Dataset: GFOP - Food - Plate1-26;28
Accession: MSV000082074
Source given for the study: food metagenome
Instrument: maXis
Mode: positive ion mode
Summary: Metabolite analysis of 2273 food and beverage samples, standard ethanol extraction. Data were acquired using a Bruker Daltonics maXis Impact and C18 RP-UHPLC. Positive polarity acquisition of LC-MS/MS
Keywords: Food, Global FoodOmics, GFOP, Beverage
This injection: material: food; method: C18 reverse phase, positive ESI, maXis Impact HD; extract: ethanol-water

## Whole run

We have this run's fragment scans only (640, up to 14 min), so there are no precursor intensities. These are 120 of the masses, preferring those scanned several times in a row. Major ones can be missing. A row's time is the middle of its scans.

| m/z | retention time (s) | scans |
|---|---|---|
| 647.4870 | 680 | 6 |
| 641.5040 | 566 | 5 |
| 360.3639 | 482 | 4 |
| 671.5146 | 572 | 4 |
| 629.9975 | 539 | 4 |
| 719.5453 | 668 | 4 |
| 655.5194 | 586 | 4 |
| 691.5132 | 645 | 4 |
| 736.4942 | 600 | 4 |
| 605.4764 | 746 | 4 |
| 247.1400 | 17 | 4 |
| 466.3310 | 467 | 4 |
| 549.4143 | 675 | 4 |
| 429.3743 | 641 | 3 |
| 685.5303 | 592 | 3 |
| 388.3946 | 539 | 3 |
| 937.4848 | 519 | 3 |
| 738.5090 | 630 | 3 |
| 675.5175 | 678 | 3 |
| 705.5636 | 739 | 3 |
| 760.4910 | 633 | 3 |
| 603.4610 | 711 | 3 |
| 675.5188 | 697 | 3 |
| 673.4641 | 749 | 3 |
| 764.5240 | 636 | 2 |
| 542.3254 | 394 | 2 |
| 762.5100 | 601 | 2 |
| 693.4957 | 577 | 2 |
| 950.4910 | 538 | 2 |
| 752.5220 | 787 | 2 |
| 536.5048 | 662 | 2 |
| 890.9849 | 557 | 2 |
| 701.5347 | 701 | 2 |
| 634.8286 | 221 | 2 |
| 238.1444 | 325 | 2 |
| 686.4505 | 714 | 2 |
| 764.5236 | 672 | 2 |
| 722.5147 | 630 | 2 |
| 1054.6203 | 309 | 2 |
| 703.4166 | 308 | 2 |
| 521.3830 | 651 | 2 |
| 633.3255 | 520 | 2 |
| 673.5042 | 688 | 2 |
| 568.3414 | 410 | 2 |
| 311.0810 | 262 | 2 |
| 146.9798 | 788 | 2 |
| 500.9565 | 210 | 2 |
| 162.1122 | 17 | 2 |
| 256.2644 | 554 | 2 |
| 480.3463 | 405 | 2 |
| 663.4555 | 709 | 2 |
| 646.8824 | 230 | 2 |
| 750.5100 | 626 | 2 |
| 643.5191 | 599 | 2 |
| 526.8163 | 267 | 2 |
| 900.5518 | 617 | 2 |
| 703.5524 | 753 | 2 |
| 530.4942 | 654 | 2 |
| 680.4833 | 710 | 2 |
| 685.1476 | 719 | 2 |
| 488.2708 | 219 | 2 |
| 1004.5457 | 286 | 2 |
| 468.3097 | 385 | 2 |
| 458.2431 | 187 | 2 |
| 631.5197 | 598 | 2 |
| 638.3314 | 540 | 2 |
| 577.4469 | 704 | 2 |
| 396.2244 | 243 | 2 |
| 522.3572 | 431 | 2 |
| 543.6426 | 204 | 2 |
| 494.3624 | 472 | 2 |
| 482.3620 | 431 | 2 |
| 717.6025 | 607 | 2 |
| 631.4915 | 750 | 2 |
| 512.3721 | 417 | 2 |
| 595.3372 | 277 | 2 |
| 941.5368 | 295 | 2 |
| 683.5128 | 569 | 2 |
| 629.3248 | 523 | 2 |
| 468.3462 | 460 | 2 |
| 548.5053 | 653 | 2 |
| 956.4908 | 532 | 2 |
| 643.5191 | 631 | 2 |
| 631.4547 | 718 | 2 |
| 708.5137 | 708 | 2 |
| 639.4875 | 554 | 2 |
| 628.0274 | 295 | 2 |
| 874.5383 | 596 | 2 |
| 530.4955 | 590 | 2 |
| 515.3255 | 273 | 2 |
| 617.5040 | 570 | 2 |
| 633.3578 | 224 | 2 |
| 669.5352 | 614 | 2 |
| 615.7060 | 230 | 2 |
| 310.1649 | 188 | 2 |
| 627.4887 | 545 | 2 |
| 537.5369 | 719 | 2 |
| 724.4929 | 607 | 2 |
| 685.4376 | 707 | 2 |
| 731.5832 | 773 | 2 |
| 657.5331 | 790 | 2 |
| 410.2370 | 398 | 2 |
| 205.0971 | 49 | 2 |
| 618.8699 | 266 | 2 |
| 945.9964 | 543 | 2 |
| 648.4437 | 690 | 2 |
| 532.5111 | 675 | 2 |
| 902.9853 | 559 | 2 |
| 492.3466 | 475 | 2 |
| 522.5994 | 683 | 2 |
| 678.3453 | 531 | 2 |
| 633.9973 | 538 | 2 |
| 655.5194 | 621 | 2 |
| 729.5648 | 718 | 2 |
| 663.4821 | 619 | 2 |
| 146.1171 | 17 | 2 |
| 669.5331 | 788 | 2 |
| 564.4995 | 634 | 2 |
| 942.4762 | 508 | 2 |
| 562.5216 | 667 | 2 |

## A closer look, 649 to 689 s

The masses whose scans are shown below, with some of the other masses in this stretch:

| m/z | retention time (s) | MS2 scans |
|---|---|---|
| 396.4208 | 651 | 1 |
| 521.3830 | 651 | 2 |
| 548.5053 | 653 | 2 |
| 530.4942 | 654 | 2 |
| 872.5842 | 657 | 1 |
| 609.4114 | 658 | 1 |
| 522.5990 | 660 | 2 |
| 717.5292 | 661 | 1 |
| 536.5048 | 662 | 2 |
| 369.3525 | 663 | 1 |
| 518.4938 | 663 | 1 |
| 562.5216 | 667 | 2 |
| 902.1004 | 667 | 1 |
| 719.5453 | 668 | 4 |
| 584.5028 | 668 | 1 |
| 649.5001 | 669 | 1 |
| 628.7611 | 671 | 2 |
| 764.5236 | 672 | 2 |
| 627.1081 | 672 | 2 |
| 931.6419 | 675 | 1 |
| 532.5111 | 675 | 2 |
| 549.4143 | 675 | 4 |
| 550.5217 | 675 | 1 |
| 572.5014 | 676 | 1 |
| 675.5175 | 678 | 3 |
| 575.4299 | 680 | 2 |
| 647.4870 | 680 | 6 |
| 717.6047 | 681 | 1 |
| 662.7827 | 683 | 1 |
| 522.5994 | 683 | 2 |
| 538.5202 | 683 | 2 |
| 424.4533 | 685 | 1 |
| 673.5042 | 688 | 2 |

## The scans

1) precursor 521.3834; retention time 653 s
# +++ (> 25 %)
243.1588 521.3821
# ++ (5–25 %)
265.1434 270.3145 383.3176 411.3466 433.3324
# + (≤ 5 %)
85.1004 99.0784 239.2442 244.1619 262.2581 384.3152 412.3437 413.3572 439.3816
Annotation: Ion C29H54NaO6+, likely [M+Na]+ of C29H54O6; structure open. Estimated probability 0.91. Likely class: Glycerolipids. This scan alone may not settle the call.
Assigned peaks: 85.1004: C6H13+ | 243.1588: C13H23O4+ | 265.1434: C15H21O4+ | 411.3466: C25H47O4+ loss of C4H7NaO2 | 433.3324: C27H45O4+ | 521.3821: C29H54NaO6+ (precursor)

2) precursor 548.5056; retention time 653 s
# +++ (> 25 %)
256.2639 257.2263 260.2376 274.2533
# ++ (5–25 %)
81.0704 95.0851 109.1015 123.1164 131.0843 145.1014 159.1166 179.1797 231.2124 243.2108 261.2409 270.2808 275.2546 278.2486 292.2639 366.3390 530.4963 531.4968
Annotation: Ion C35H66NO3+, likely [M+H]+ of C35H65NO3; structure open. Estimated probability 0.93.
Assigned peaks: 81.0704: C6H9+ | 95.0851: C7H11+ | 109.1015: C8H13+ | 123.1164: C9H15+ | 131.0843: C10H11+ | 145.1014: C11H13+ | 159.1166: C12H15+ | 179.1797: C13H23+ | 243.2108: C18H27+ | 256.2639: C16H34NO+ | 257.2263: C19H29+ | 260.2376: C18H30N+ | 274.2533: C19H32N+ | 278.2486: C18H32NO+ | 292.2639: C19H34NO+

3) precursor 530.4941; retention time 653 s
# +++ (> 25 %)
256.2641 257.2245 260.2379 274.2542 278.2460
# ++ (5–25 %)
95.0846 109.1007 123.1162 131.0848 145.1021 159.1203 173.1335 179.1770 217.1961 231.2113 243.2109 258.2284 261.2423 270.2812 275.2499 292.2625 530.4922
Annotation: Appears at about the same time as scan 2, and the two masses fit one molecule, C35H65NO3, as [M+H]+ there and [M+H-H2O]+ here. A weak lead: Cer 35:3;O2, C35H65NO3, [M+H-H2O]+. Estimated probability 0.56.
Assigned peaks: 95.0846: C7H11+ | 109.1007: C8H13+ | 123.1162: C9H15+ | 131.0848: C10H11+ | 231.2113: C17H27+ | 243.2109: C18H27+ | 256.2641: C16H34NO+ | 257.2245: C19H29+ | 260.2379: C18H30N+ | 278.2460: C18H32NO+ | 292.2625: C19H34NO+ | 530.4922: C35H64NO2+ (precursor)

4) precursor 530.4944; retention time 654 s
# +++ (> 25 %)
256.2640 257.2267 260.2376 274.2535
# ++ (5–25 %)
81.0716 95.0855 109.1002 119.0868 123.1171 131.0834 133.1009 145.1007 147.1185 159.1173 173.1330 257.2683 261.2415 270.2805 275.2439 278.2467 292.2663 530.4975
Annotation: Appears at about the same time as scan 2, and together they fit one molecule, C35H65NO3, as [M+H]+ there and [M+H-H2O]+ here. A weak lead: Cer 35:3;O2, C35H65NO3, [M+H-H2O]+. Estimated probability 0.57.
Assigned peaks: 95.0855: C7H11+ | 109.1002: C8H13+ | 123.1171: C9H15+ | 133.1009: C10H13+ | 145.1007: C11H13+ | 159.1173: C12H15+ | 173.1330: C13H17+ | 256.2640: C16H34NO+ | 257.2267: C19H29+ | 260.2376: C18H30N+ | 274.2535: C19H32N+ | 278.2467: C18H32NO+ | 530.4975: C35H64NO2+ (precursor)

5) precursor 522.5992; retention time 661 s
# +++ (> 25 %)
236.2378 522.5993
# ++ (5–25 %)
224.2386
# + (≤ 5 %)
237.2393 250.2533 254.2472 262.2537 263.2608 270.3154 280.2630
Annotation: Best ion formula, uncertain: C36H76N+.

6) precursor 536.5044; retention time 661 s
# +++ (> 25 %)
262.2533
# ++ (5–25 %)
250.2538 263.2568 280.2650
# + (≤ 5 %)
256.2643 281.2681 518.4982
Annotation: A weak lead: Cer 34:2;O2, C34H65NO3, [M+H]+. This ion alone may not settle the call. Estimated probability 0.55.
Assigned peaks: 250.2538: C17H32N+ | 256.2643: C16H34NO+ | 262.2533: C18H32N+

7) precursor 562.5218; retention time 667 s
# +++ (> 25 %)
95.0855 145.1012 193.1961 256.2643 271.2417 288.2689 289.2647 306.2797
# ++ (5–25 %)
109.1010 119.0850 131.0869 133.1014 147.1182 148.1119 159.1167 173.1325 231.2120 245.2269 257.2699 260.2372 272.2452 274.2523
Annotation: Ion C36H68NO3+, likely [M+H]+ of C36H67NO3; structure open. Estimated probability 0.93.
Assigned peaks: 95.0855: C7H11+ | 109.1010: C8H13+ | 119.0850: C9H11+ | 133.1014: C10H13+ | 145.1012: C11H13+ | 148.1119: C10H14N+ | 159.1167: C12H15+ | 173.1325: C13H17+ | 245.2269: C18H29+ | 256.2643: C16H34NO+ | 260.2372: C18H30N+ | 271.2417: C20H31+ | 274.2523: C19H32N+ | 288.2689: C20H34N+ | 306.2797: C20H36NO+

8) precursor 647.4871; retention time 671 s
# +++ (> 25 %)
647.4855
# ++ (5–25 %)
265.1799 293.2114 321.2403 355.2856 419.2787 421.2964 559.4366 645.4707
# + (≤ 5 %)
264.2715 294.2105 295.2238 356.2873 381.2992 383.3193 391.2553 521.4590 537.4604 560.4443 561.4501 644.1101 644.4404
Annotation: Best ion formula, uncertain: C37H68NaO7+.
Assigned peaks: 265.1799: C16H25O3+ | 293.2114: C18H29O3+ | 295.2238: C16H32NaO3+ | 381.2992: C23H41O4+ | 421.2964: C25H41O5+ | 537.4604: C35H62NaO2+ loss of C2H6O5 | 559.4366: C35H59O5+ | 560.4443: C35H60O5+• | 647.4855: C37H68NaO7+ (precursor)

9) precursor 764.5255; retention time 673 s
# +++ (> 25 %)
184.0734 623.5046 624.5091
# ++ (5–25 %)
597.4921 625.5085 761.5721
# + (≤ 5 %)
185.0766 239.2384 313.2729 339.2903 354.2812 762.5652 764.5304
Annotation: Ion formula C43H75NO8P+; adduct and structure open. Estimated probability 0.99. Likely class: Glycerophospholipids.
Assigned peaks: 184.0734: C5H15NO4P+ | 313.2729: C19H37O3+ | 623.5046: C41H67O4+ loss of C2H8NO4P | 624.5091: C37H71NO4P+ loss of C6H4O4

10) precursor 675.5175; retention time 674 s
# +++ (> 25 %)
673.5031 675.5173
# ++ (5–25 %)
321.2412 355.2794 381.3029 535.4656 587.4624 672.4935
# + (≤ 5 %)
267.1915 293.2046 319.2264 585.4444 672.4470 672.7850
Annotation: Best ion formula, uncertain: C39H72NaO7+. This ion alone may not settle the call.

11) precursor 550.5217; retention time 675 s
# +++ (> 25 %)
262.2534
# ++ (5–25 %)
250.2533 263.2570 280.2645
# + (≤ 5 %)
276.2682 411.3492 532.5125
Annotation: A weak lead: Cer 35:2;O2, C35H67NO3, [M+H]+. Estimated probability 0.63.
Assigned peaks: 250.2533: C17H32N+ | 262.2534: C18H32N+ | 276.2682: C19H34N+ | 280.2645: C18H34NO+

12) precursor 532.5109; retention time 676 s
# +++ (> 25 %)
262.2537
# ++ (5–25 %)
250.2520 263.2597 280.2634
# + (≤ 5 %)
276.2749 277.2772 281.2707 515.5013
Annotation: Appears at about the same time as scan 11, and together they fit one molecule, C35H67NO3, as [M+H]+ there and [M+H-H2O]+ here. A weak lead: Cer 35:2;O2, C35H67NO3, [M+H-H2O]+. Estimated probability 0.60.
Assigned peaks: 250.2520: C17H32N+ | 262.2537: C18H32N+ | 280.2634: C18H34NO+

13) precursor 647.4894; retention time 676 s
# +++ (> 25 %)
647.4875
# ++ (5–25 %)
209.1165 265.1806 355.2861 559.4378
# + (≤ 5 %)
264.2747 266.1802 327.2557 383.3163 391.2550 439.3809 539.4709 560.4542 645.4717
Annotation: Best ion formula, uncertain: C37H68NaO7+. This scan alone may not settle the call.

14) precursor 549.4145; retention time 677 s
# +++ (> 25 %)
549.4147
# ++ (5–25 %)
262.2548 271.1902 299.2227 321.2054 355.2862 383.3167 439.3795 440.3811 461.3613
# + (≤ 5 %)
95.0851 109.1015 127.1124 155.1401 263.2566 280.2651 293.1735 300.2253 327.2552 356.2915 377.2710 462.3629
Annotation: Ion formula C31H58NaO6+; adduct and structure open. This scan alone may not settle the call.

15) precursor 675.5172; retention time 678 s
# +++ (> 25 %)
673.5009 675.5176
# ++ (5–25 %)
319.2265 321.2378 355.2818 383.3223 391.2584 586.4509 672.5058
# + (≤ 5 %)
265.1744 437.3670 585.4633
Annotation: Best ion formula, uncertain: C39H72NaO7+.

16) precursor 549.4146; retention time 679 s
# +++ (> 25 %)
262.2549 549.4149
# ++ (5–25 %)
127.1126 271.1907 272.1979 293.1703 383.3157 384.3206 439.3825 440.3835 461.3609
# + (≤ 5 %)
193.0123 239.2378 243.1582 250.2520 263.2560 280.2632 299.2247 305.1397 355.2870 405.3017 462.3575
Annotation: Ion formula C31H58NaO6+; adduct and structure open. This scan alone may not settle the call.

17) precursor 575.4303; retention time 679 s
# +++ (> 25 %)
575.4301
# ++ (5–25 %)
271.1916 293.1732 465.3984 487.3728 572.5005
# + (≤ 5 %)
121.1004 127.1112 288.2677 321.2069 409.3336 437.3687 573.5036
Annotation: Ion formula C33H60NaO6+; adduct and structure open. This scan alone may not settle the call.

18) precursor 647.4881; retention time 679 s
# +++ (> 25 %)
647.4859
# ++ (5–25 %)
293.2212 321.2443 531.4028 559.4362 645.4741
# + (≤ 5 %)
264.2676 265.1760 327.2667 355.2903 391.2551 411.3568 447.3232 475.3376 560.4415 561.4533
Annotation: Best ion formula, uncertain: C37H68NaO7+. This scan alone may not settle the call.

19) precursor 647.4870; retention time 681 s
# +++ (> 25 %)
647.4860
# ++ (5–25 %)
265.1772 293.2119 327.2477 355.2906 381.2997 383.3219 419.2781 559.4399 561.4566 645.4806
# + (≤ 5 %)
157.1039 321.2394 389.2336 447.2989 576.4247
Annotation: Ion formula C37H68NaO7+; adduct and structure open. This scan alone may not settle the call.

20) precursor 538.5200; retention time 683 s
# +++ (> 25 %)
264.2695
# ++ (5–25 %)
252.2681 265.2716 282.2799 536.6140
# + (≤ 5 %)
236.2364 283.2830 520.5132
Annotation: Cer 18:1;O2/16:0, C34H67NO3, [M+H]+; ceramide by its class-specific fragments. Double-bond positions are not determined.
Assigned peaks: 236.2364: C16H30N+ | 252.2681: C17H34N+ | 264.2695: C18H34N+ | 282.2799: C18H36NO+

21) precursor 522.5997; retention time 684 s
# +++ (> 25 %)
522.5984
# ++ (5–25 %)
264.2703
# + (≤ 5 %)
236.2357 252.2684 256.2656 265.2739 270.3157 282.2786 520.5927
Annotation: Ion formula C36H76N+; adduct and structure open. This scan alone may not settle the call.

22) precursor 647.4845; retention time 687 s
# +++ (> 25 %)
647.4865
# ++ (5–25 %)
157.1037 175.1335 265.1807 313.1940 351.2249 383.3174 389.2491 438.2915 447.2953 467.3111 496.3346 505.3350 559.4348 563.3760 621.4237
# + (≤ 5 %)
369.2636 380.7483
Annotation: Best ion formula, uncertain: C37H68NaO7+. This scan alone may not settle the call.

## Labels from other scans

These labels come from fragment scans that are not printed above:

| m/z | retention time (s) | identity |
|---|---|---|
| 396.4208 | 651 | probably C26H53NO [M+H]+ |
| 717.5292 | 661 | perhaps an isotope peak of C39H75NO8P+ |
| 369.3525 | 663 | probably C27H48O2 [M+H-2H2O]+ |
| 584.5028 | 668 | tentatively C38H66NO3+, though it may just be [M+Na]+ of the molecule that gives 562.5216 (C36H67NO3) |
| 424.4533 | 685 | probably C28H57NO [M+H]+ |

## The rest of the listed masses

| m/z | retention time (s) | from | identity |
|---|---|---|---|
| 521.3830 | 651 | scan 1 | probably C29H54O6 [M+Na]+ |
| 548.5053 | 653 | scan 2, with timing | probably [M+H]+ of the molecule that gives 530.4942 (tentatively Cer 35:3;O2) |
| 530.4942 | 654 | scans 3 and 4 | tentatively Cer 35:3;O2, C35H65NO3 [M+H-H2O]+ |
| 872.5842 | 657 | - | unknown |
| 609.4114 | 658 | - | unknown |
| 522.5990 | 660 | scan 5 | tentatively C36H76N+ |
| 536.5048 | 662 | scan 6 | tentatively Cer 34:2;O2, C34H65NO3 [M+H]+ |
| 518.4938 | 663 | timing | probably [M+H-H2O]+ of the molecule that gives 536.5048 (tentatively Cer 34:2;O2) |
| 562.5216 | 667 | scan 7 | probably C36H67NO3 [M+H]+ |
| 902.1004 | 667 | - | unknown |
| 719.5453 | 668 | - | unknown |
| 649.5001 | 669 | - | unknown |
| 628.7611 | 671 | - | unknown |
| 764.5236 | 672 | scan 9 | C43H75NO8P+ |
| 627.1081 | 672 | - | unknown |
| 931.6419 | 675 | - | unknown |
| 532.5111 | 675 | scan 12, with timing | probably [M+H-H2O]+ of the molecule that gives 550.5217 (tentatively Cer 35:2;O2) |
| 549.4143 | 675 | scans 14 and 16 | probably C31H58NaO6+ |
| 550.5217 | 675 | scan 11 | tentatively Cer 35:2;O2, C35H67NO3 [M+H]+ |
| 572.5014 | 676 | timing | probably [M+Na]+ of the molecule that gives 550.5217 (tentatively Cer 35:2;O2) |
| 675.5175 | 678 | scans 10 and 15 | tentatively C39H72NaO7+ |
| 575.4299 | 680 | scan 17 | probably C33H60NaO6+ |
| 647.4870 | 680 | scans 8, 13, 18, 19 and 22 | tentatively C37H68NaO7+ |
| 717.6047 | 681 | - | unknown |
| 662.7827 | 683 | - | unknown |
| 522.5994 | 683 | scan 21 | probably C36H76N+ |
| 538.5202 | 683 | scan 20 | Cer 18:1;O2/16:0, C34H67NO3 [M+H]+ |
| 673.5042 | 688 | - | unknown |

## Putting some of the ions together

- At 654 s, 2 masses probably come from one molecule, tentatively Cer 35:3;O2 (C35H65NO3): 530.4942 [M+H-H2O]+ and 548.5053 [M+H]+.
- At 662 s, 2 masses probably come from one molecule, tentatively Cer 34:2;O2 (C34H65NO3): 536.5048 [M+H]+ and 518.4938 [M+H-H2O]+.
- At 675 s, 3 masses probably come from one molecule, tentatively Cer 35:2;O2 (C35H67NO3): 550.5217 [M+H]+, 572.5014 [M+Na]+ and 532.5111 [M+H-H2O]+.